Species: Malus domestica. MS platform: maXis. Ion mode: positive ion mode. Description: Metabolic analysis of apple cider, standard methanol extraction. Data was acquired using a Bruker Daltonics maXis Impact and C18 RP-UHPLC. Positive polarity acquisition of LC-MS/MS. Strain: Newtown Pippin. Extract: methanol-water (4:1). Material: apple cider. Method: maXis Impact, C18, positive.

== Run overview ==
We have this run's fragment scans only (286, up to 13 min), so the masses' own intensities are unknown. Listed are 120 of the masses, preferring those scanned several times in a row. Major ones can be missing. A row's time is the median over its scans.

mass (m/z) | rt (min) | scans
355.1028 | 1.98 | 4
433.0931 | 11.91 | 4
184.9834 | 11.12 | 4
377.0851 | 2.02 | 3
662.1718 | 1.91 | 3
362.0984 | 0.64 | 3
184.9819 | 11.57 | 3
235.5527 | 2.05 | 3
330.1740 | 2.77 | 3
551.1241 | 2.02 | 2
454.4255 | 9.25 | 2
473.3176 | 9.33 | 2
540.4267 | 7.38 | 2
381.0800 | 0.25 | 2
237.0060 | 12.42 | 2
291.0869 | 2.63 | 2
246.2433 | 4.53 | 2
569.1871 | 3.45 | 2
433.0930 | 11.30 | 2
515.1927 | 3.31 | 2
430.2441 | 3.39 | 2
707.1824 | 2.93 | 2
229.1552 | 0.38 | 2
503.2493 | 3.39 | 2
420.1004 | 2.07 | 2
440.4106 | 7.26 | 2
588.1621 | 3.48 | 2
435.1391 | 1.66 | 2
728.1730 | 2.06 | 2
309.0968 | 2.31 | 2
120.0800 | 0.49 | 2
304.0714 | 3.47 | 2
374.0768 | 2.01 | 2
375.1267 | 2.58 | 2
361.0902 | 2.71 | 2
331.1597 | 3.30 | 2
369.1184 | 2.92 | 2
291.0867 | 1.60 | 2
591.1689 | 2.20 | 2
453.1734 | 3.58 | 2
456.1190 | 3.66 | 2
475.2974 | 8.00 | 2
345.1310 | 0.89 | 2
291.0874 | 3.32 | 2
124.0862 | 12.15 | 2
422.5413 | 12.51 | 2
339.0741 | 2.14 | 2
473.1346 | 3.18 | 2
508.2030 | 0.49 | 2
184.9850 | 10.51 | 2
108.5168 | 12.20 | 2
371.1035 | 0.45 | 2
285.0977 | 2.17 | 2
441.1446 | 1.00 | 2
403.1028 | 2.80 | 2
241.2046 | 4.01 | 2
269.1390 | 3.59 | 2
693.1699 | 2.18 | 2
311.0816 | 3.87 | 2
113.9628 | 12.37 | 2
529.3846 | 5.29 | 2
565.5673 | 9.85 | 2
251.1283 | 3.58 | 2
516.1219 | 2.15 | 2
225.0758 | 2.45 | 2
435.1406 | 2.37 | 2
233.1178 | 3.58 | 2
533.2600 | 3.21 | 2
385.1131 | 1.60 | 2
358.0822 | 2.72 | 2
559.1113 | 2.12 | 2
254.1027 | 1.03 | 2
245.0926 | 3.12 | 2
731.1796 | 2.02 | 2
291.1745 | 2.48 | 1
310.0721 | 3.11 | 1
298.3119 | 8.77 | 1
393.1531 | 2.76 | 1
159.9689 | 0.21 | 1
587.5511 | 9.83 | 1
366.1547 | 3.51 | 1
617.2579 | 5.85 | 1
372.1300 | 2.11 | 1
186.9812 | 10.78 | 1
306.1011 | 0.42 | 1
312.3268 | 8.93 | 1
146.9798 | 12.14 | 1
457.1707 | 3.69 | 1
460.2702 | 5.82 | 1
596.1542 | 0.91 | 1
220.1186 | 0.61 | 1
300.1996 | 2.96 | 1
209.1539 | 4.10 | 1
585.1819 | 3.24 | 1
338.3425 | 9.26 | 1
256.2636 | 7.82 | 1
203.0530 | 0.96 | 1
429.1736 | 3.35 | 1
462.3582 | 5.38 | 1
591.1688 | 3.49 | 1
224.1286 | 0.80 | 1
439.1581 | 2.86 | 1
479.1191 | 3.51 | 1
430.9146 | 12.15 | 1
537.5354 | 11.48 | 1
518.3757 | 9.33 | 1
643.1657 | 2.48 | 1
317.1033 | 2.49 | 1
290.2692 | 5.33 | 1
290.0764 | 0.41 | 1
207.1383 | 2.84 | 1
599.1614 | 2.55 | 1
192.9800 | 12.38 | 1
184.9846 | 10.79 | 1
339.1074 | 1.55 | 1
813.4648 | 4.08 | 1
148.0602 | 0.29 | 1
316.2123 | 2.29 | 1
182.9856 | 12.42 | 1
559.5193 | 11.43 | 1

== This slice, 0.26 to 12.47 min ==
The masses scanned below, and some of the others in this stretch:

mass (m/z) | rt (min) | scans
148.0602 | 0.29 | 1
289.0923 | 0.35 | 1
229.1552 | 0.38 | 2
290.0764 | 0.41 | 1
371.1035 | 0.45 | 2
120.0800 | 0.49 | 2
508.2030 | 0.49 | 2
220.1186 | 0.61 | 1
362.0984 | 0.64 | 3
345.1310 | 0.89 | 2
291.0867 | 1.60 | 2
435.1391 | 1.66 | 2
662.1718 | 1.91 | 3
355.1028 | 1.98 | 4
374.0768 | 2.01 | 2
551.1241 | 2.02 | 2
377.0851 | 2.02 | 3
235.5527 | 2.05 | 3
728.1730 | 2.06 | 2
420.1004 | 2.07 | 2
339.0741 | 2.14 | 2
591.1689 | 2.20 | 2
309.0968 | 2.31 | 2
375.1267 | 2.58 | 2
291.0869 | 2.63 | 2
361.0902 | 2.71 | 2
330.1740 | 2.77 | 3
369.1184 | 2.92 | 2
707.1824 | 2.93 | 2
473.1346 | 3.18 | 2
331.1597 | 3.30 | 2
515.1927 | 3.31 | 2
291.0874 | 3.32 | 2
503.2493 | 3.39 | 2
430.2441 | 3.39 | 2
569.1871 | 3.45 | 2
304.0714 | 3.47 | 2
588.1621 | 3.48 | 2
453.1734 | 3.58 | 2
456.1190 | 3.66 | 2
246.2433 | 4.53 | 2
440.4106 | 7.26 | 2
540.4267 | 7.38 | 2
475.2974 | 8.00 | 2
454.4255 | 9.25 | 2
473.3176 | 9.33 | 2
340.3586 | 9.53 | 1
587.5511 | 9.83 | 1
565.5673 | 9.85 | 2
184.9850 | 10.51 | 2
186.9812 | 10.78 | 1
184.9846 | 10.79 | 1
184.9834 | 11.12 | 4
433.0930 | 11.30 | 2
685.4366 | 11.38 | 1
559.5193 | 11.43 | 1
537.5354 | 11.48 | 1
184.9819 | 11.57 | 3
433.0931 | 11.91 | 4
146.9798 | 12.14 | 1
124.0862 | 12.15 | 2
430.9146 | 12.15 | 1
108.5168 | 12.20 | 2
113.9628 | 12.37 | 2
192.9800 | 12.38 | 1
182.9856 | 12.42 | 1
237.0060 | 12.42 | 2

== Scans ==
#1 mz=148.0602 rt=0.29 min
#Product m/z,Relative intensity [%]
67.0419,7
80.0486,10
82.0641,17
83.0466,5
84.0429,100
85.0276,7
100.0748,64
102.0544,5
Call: Ion formula C5H10NO4+; adduct and structure open.

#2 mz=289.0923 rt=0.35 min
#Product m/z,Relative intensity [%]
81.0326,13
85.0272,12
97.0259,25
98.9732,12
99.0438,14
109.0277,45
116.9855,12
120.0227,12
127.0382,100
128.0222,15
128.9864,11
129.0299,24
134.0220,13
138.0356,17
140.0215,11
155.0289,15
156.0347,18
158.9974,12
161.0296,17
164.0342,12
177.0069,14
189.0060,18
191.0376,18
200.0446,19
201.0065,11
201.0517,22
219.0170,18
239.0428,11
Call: Ion formula C12H17O8+; adduct and structure open. Some main peaks are unassigned, so the spectrum may be mixed.

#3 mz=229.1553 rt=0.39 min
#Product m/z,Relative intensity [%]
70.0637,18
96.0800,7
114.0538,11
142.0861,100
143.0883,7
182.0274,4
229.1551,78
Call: Tentatively Tmap, CC(C(=O)N1CCCC1C(=O)[O-])[N+](C)(C)C (C11H21N2O3, [M]+).
Assigned peaks:
229.1551 C11H21N2O3+ (precursor)
142.0861 C7H12NO2+ (loss of C4H9NO)
114.0538 C5H8NO2+ (loss of C6H13NO)
96.0800 C6H10N+ (loss of C5H11NO3)
Candidates, with the chance of each:
Tmap, CC(C(=O)N1CCCC1C(=O)[O-])[N+](C)(C)C as [M]+, p=68%
C[N+](C)(C)CCC(=O)N1CCCC1C(=O)O as [M]+ (in silico), p=3%
something else, p=29%

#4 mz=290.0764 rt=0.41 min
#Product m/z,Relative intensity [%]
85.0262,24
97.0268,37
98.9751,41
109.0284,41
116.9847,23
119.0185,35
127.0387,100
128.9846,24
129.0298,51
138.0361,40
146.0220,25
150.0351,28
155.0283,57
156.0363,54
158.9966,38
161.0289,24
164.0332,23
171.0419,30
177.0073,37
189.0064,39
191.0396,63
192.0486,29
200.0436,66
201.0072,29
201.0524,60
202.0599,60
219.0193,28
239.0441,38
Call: Low-mass fragments fit 164.0332 C8H6NO3+, 127.0387 C6H7O3+, 109.0284 C6H5O2+.

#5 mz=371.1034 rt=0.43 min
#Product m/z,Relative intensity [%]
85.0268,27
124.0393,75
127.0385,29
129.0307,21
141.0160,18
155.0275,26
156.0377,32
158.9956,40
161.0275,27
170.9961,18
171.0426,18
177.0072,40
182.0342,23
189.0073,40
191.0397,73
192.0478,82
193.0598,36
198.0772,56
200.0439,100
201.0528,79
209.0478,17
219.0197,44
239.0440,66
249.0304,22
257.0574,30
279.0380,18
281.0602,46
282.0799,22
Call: Precursor loses C6H12O6 to 191.0397. Low-mass fragments fit 127.0385 C6H7O3+, 124.0393 C6H6NO2+.

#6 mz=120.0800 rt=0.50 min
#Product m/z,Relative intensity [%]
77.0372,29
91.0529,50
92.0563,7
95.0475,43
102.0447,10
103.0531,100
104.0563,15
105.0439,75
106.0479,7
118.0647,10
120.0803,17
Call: Precursor loses NH3 to 103.0531. Low-mass fragments fit 118.0647 C8H8N+.

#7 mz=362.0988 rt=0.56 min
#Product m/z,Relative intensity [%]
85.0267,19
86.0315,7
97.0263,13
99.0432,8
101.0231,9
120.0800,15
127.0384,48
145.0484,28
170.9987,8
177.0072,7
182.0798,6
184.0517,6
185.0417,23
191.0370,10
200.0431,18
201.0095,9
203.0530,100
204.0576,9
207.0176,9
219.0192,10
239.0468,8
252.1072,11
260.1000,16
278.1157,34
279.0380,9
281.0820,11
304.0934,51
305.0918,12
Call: Low-mass fragments fit 127.0384 C6H7O3+, 120.0800 C8H10N+, 101.0231 C4H5O3+.

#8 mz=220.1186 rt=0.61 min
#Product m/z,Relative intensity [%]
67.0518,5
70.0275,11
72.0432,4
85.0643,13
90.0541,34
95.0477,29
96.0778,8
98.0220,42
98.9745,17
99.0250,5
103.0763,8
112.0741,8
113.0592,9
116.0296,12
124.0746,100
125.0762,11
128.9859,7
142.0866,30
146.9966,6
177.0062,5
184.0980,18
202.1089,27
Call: Tentatively pantothenic acid, CC(C)(CO)C(O)C(=O)NCCC(=O)O (C9H17NO5, [M+H]+). A better scan would help confirm this.
Assigned peaks:
142.0866 C7H12NO2+ (loss of C2H6O3)
124.0746 C7H10NO+
113.0592 C6H9O2+ (loss of C3H9NO3)
90.0541 C3H8NO2+ (loss of C6H10O3)
85.0643 C5H9O+ (loss of C4H9NO4)
72.0432 C3H6NO+ (loss of C6H12O4)
Candidates for C9H17NO5 [M+H]+, with the chance of each:
pantothenic acid, CC(C)(CO)C(O)C(=O)NCCC(=O)O, p=60%
3-[(3,5-dihydroxy-3-methylpentanoyl)amino]propanoic acid, CC(O)(CCO)CC(=O)NCCC(=O)O, p=8%
3-[(2,4-dihydroxy-4-methylpentanoyl)amino]propanoic acid, CC(C)(O)CC(O)C(=O)NCCC(=O)O, p=4%
3-[(2,5-dihydroxy-4-methylpentanoyl)amino]propanoic acid, CC(CO)CC(O)C(=O)NCCC(=O)O, p=4%
something else, p=24%

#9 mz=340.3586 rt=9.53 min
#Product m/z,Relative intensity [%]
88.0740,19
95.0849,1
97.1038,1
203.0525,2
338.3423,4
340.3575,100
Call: Ion formula C22H46NO+; adduct and structure open. A better scan would help confirm this.

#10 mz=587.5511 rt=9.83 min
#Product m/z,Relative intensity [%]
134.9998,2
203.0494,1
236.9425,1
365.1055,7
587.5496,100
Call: Ion formula C36H72N2NaO2+; adduct and structure open. Another ion of the same compound would help confirm this.

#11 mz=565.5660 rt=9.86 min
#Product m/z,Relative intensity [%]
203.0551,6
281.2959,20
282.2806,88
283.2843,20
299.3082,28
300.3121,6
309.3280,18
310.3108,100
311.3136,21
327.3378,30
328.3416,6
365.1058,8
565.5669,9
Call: Ion formula probably C36H73N2O2+. The call may need more than this one scan.

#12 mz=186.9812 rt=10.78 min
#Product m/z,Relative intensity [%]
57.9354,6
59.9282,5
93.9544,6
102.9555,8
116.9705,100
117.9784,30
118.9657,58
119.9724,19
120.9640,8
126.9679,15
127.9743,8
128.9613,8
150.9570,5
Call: Reads as inorganic or metal-containing ion.

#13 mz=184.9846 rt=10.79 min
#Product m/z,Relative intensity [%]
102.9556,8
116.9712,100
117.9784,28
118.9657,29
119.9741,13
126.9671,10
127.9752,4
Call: Reads as inorganic or metal-containing ion.

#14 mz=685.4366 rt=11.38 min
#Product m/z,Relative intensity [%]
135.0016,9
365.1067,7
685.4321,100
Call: Ion formula probably C42H63NaO4P+. Another ion of the same compound would help confirm this.

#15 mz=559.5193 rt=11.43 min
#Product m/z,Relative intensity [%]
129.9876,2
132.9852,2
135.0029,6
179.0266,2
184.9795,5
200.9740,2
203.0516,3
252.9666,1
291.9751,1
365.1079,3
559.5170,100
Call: Ion formula C34H68N2NaO2+; adduct and structure open. Another ion of the same compound would help confirm this.

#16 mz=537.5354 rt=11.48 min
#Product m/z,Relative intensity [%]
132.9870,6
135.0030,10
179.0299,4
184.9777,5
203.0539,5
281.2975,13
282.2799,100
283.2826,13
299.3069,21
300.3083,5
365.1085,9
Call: Ion formula C34H69N2O2+; adduct and structure open. A better scan would help confirm this.

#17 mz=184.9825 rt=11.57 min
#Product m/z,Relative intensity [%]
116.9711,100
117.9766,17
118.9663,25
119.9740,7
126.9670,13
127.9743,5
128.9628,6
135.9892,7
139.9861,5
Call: Reads as inorganic or metal-containing ion.

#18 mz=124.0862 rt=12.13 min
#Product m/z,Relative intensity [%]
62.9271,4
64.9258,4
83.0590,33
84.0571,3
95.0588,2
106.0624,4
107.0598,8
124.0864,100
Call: Precursor loses NH3 to 107.0598. Low-mass fragments fit 107.0598 C6H7N2+.

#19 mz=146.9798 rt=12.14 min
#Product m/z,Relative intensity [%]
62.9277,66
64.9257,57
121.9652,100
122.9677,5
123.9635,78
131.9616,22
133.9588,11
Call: Reads as inorganic or metal-containing ion.

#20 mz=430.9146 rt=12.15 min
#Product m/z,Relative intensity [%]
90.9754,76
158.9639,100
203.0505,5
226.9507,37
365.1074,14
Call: Reads as salt cluster ion.

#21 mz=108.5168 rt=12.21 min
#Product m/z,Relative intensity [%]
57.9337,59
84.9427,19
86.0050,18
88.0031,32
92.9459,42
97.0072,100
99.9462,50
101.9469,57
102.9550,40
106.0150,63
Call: Reads as inorganic or metal-containing ion. A better scan would help confirm this.

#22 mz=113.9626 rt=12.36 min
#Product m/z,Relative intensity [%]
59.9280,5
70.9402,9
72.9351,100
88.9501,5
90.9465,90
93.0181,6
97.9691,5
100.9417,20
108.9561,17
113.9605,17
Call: Reads as inorganic or metal-containing ion.

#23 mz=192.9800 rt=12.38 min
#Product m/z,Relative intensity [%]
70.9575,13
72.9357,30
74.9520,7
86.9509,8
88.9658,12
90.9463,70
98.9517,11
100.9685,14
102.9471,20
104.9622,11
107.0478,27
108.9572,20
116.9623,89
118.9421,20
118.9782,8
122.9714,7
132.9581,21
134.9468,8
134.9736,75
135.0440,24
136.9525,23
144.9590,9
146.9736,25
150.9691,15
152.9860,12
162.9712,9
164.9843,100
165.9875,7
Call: Reads as inorganic or metal-containing ion.

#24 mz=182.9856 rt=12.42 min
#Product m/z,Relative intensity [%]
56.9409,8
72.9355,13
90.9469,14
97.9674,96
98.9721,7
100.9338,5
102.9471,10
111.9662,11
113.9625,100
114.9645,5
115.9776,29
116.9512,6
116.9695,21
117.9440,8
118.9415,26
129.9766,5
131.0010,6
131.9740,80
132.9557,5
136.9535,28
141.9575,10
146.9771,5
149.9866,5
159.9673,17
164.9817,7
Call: Reads as inorganic or metal-containing ion.

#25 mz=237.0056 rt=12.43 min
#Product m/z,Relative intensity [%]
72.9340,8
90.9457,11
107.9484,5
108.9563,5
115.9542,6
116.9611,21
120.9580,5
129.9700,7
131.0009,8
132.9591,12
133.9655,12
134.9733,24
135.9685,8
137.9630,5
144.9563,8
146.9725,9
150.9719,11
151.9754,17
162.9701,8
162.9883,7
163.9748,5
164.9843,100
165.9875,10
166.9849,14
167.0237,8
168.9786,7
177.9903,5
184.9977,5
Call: Reads as inorganic or metal-containing ion.

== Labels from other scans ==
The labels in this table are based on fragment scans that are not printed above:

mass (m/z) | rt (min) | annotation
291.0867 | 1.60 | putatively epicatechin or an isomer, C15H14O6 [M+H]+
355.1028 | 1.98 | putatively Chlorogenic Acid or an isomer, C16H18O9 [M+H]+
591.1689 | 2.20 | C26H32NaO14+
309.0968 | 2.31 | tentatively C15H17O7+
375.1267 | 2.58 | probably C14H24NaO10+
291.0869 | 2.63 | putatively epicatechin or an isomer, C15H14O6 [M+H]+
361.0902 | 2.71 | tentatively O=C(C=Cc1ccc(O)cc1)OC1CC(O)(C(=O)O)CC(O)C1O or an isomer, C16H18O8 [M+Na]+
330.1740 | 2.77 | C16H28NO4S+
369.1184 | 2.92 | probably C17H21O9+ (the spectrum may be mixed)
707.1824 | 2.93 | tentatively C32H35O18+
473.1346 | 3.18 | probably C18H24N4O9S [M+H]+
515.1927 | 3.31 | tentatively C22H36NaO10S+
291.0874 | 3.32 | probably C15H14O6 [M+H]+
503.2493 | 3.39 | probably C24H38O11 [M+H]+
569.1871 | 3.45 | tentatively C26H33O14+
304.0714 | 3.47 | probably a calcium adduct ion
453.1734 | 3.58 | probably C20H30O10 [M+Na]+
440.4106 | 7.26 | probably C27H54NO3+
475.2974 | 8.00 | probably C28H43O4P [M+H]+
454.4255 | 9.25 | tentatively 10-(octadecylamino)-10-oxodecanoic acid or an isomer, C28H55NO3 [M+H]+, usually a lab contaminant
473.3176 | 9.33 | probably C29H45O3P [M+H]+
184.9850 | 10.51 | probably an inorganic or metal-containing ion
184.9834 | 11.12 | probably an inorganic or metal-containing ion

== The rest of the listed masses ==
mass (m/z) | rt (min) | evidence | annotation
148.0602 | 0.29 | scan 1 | probably C5H10NO4+
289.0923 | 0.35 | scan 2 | probably C12H17O8+ (the spectrum may be mixed)
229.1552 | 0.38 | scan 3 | tentatively Tmap, C11H21N2O3 [M]+
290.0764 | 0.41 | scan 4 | unknown
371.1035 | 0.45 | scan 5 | unknown
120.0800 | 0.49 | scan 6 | unknown
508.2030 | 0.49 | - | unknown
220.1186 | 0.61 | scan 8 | tentatively pantothenic acid, C9H17NO5 [M+H]+
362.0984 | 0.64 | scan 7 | unknown
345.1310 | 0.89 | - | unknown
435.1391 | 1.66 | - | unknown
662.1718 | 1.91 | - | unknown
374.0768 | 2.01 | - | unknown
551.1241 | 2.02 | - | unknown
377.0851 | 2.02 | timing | probably [M+Na]+ of the molecule that gives 355.1028 (putatively Chlorogenic Acid or an isomer)
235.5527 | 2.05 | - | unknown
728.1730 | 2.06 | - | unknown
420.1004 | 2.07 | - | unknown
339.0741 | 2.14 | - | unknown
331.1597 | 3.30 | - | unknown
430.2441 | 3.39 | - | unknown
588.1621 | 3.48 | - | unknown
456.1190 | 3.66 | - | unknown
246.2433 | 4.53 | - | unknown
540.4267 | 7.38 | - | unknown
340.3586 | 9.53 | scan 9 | probably C22H46NO+
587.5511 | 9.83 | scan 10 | probably C36H72N2NaO2+
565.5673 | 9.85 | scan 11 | tentatively C36H73N2O2+
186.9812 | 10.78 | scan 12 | probably an inorganic or metal-containing ion
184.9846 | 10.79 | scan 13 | probably an inorganic or metal-containing ion
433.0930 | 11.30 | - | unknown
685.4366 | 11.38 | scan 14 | tentatively C42H63NaO4P+
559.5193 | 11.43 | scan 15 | probably C34H68N2NaO2+
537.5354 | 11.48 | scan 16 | probably C34H69N2O2+
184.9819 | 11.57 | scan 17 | probably an inorganic or metal-containing ion
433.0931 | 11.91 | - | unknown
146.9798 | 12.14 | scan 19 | probably an inorganic or metal-containing ion
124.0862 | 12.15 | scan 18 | unknown
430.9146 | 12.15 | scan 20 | probably a salt cluster ion
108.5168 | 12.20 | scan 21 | probably an inorganic or metal-containing ion
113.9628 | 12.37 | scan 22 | probably an inorganic or metal-containing ion
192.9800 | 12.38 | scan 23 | probably an inorganic or metal-containing ion
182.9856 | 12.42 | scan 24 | probably an inorganic or metal-containing ion
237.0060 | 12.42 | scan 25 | probably an inorganic or metal-containing ion

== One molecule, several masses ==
- At 1.98 min, 2 masses probably come from one molecule, putatively Chlorogenic Acid or an isomer (C16H18O9): 355.1028 [M+H]+ and 377.0851 [M+Na]+.